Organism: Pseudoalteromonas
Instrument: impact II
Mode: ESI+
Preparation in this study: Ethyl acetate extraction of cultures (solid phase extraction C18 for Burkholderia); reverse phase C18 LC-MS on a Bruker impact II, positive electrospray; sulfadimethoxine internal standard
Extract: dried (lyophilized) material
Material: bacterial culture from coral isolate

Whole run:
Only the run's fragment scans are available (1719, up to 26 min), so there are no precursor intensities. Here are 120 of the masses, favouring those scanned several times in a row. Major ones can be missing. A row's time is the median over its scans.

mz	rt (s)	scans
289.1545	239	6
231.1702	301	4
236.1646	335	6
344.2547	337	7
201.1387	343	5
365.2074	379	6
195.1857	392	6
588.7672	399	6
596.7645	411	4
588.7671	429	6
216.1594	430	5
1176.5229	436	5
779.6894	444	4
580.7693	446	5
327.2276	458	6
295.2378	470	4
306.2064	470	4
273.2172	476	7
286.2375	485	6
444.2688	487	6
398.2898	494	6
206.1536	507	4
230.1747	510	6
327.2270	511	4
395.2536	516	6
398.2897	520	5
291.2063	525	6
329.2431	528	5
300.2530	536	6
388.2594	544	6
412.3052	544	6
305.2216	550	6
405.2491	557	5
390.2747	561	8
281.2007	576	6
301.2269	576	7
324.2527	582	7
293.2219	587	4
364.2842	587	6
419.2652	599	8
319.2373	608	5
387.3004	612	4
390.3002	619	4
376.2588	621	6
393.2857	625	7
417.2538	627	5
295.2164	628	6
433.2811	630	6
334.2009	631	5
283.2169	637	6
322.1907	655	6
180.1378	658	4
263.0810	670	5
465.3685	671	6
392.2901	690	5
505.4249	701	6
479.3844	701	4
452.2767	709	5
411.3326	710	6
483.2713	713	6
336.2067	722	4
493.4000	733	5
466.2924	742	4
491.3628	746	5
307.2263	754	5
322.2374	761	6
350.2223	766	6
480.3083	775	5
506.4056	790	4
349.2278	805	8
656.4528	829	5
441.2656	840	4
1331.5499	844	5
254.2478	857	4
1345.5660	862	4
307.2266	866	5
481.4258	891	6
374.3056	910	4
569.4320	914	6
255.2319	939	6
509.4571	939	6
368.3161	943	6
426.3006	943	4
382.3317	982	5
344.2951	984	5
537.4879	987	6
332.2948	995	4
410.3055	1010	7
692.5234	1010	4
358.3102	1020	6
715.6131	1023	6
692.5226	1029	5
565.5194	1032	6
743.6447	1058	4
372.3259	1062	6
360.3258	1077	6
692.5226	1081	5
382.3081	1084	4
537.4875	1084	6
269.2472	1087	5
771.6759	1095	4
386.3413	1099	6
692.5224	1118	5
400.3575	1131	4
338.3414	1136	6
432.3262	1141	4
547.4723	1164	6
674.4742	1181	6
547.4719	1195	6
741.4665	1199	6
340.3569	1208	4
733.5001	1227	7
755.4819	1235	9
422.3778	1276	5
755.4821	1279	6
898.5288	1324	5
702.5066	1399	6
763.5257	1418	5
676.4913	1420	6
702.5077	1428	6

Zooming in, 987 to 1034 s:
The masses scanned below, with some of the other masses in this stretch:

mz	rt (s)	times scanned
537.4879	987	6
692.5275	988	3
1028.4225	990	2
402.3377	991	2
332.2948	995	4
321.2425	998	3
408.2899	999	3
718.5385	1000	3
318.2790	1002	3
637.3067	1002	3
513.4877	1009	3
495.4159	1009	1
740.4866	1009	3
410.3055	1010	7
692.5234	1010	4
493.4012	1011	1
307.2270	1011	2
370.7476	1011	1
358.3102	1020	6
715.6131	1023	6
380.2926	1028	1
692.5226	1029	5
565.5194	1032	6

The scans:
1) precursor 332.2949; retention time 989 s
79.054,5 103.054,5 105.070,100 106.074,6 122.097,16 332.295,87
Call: C22H38NO+; most likely C22H37NO as [M+H]+. No structure assigned. (p = 0.72).
Fragment ions:
79.054: C6H7+
103.054: C8H7+
105.070: C8H9+
122.097: C8H12N+
332.295: precursor
Chance of each structure for C22H37NO [M+H]+:
phenylethylamide 331, CCCCCCCCCCCCCC(=O)NCCc1ccccc1 0.10
N-[(4-methylphenyl)methyl]tetradecanamide, CCCCCCCCCCCCCC(=O)NCc1ccc(C)cc1 0.08
not listed 0.82

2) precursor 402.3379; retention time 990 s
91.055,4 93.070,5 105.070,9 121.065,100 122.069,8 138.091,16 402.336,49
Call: C26H44NO2+; most likely C26H43NO2 as [M+H]+. No structure assigned. (p = 0.92). Class: Phenols.
Fragment ions:
91.055: C7H7+
93.070: C7H9+
105.070: C8H9+
121.065: C8H9O+
138.091: C8H12NO+
402.336: precursor

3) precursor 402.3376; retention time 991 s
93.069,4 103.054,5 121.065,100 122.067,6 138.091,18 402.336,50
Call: C26H44NO2+; most likely C26H43NO2 as [M+H]+. No structure assigned. (p = 0.93). Class: Phenols.
Fragment ions:
93.069: C7H9+
103.054: C8H7+
121.065: C8H9O+
138.091: C8H12NO+
402.336: precursor

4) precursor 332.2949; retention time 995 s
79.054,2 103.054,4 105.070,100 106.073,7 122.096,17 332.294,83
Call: C22H38NO+; most likely C22H37NO as [M+H]+. No structure assigned. (p = 1.00). Class: Fatty Acyls.
Fragment ions:
105.070: C8H9+
122.096: C8H12N+
332.294: precursor

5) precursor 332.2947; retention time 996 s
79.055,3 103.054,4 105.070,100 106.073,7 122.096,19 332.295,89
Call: C22H38NO+; most likely C22H37NO as [M+H]+. No structure assigned. (p = 0.97). Class: Fatty Acyls.
Fragment ions:
105.070: C8H9+
122.096: C8H12N+
332.295: precursor

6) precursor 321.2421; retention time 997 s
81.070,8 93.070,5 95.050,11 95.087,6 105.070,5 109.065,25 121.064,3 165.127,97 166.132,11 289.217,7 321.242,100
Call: Composition C20H33O3+; not identified further. (p = 0.99).
Fragment ions:
81.070: C6H9+
93.070: C7H9+
95.050: C6H7O+
105.070: C8H9+
109.065: C7H9O+
165.127: C11H17O+
289.217: C19H29O2+ (CH4O lost)
321.242: precursor

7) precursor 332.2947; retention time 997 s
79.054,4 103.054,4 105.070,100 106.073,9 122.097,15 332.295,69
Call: C22H38NO+; most likely C22H37NO as [M+H]+. No structure assigned. (p = 1.00). Class: Fatty Acyls.
Fragment ions:
105.070: C8H9+
122.097: C8H12N+
332.295: precursor

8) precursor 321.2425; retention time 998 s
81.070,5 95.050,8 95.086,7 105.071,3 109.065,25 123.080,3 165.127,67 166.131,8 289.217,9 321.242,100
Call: Composition C20H33O3+; not identified further. (p = 0.99).
Fragment ions:
81.070: C6H9+
95.050: C6H7O+
95.086: C7H11+
105.071: C8H9+
109.065: C7H9O+
123.080: C8H11O+
165.127: C11H17O+
289.217: C19H29O2+ (CH4O lost)
321.242: precursor

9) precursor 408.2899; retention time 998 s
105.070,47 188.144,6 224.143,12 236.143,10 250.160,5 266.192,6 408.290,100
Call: C27H38NO2+; most likely C27H37NO2 as [M+H]+. No structure assigned. (p = 0.89).
Fragment ions:
105.070: C8H9+
188.144: C13H18N+
224.143: C16H18N+
236.143: C17H18N+
250.160: C18H20N+
408.290: precursor

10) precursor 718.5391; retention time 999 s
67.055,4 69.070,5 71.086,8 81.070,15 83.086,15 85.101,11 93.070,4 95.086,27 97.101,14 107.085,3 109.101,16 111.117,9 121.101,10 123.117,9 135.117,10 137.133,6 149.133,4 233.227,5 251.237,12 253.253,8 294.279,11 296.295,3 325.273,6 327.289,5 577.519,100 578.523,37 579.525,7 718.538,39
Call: Level 3: PE 34:1 | C39H76NO8P | [M+H]+.
Fragment ions:
69.070: C5H9+
71.086: C5H11+
81.070: C6H9+
83.086: C6H11+
85.101: C6H13+
95.086: C7H11+
97.101: C7H13+
109.101: C8H13+
111.117: C8H15+
121.101: C9H13+
123.117: C9H15+
135.117: C10H15+
137.133: C10H17+
149.133: C11H17+
233.227: C17H29+
251.237: C17H31O+
253.253: C17H33O+
294.279: C19H36NO+
325.273: C20H37O3+
327.289: C20H39O3+
577.519: C37H69O4+
718.538: precursor

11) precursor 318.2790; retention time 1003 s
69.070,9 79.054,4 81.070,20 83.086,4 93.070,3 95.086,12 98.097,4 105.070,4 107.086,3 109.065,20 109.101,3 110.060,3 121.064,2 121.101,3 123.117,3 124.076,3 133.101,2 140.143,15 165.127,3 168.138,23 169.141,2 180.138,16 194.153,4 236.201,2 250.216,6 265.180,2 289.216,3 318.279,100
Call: Composition C21H36NO+; not identified further. (p = 1.00).
Fragment ions:
69.070: C5H9+
79.054: C6H7+
81.070: C6H9+
83.086: C6H11+
93.070: C7H9+
95.086: C7H11+
98.097: C6H12N+
105.070: C8H9+
107.086: C8H11+
109.065: C7H9O+
109.101: C8H13+
110.060: C6H8NO+
121.064: C8H9O+
121.101: C9H13+
123.117: C9H15+
124.076: C7H10NO+
133.101: C10H13+
140.143: C9H18N+
165.127: C11H17O+
168.138: C10H18NO+
180.138: C11H18NO+
194.153: C12H20NO+
236.201: C15H26NO+ (C6H10 lost)
250.216: C16H28NO+ (C5H8 lost)
318.279: precursor

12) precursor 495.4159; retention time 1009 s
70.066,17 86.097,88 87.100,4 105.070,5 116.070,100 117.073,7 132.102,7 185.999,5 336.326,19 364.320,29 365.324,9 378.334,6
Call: C29H55N2O4+; most likely C29H54N2O4 as [M+H]+. No structure assigned. (p = 0.98).
Fragment ions:
70.066: C4H8N+
86.097: C5H12N+
105.070: C8H9+
116.070: C5H10NO2+
132.102: C6H14NO2+
336.326: C22H42NO+
364.320: C23H42NO2+

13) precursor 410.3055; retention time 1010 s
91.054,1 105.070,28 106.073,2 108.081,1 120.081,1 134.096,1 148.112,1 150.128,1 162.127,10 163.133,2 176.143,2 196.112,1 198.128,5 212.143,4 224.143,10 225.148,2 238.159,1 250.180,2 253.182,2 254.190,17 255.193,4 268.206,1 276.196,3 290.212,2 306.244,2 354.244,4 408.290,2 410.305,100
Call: Composition C27H40NO2+; not identified further. (p = 0.99).
Fragment ions:
91.054: C7H7+
105.070: C8H9+
108.081: C7H10N+
134.096: C9H12N+
150.128: C10H16N+
162.127: C11H16N+
176.143: C12H18N+
196.112: C14H14N+
198.128: C14H16N+
212.143: C15H18N+
224.143: C16H18N+
250.180: C15H24NO2+
254.190: C18H24N+
268.206: C19H26N+
276.196: C17H26NO2+
290.212: C18H28NO2+
306.244: C19H32NO2+
354.244: C23H32NO2+ (C4H8 lost)
410.305: precursor

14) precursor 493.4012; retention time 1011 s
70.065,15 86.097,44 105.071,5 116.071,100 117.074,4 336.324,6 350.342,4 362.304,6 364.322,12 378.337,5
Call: C29H53N2O4+; most likely C29H52N2O4 as [M+H]+. No structure assigned. (p = 0.96). Class: Carboxylic acids and derivatives.
Fragment ions:
70.065: C4H8N+
86.097: C5H12N+
105.071: C8H9+
116.071: C5H10NO2+
336.324: C22H42NO+
362.304: C23H40NO2+
364.322: C23H42NO2+
378.337: C24H44NO2+

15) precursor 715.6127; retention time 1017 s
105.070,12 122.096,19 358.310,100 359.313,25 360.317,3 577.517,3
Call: Composition C48H79N2O2+; not identified further. (p = 0.99).
Fragment ions:
105.070: C8H9+
122.096: C8H12N+
358.310: C24H40NO+

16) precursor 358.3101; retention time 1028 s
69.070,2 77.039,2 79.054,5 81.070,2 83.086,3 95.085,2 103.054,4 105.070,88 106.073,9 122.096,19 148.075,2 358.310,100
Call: Composition C24H40NO+; not identified further. May be an in-source fragment. (p = 1.00).
Fragment ions:
79.054: C6H7+
103.054: C8H7+
105.070: C8H9+
122.096: C8H12N+
358.310: precursor

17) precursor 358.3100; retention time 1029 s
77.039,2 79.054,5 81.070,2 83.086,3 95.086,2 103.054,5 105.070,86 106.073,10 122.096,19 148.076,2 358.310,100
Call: Composition C24H40NO+; not identified further. May be an in-source fragment. (p = 1.00).
Fragment ions:
79.054: C6H7+
103.054: C8H7+
105.070: C8H9+
122.096: C8H12N+
358.310: precursor

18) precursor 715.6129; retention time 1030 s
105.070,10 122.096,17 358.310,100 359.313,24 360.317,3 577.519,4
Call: Composition C48H79N2O2+; not identified further. (p = 0.99).
Fragment ions:
105.070: C8H9+
122.096: C8H12N+
358.310: C24H40NO+

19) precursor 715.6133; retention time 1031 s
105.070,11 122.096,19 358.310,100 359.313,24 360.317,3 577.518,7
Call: Composition C48H79N2O2+; not identified further. (p = 0.99).
Fragment ions:
105.070: C8H9+
122.096: C8H12N+
358.310: C24H40NO+

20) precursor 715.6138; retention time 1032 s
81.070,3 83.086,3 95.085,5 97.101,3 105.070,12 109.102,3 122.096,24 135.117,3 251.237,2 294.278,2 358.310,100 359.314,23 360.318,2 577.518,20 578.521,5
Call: Composition C48H79N2O2+; not identified further. (p = 0.99).
Fragment ions:
95.085: C7H11+
105.070: C8H9+
122.096: C8H12N+
358.310: C24H40NO+

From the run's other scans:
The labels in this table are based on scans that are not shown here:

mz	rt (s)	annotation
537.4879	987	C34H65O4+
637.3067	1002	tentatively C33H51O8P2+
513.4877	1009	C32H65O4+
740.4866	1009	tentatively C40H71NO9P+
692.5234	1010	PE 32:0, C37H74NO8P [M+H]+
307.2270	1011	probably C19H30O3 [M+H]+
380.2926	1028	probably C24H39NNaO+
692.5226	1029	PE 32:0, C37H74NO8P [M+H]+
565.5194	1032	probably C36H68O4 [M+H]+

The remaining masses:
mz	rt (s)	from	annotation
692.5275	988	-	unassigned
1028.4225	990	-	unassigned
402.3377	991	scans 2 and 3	probably C26H43NO2 [M+H]+
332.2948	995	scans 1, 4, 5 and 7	probably C22H37NO [M+H]+
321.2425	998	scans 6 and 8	C20H33O3+
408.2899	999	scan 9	probably C27H37NO2 [M+H]+
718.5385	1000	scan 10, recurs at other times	PE 34:1, C39H76NO8P [M+H]+ (perhaps background, or a peak's tail)
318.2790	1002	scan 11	C21H36NO+
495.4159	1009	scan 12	probably C29H54N2O4 [M+H]+
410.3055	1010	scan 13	C27H40NO2+
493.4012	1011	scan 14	probably C29H52N2O4 [M+H]+
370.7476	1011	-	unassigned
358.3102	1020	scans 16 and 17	C24H40NO+
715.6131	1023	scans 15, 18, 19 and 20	C48H79N2O2+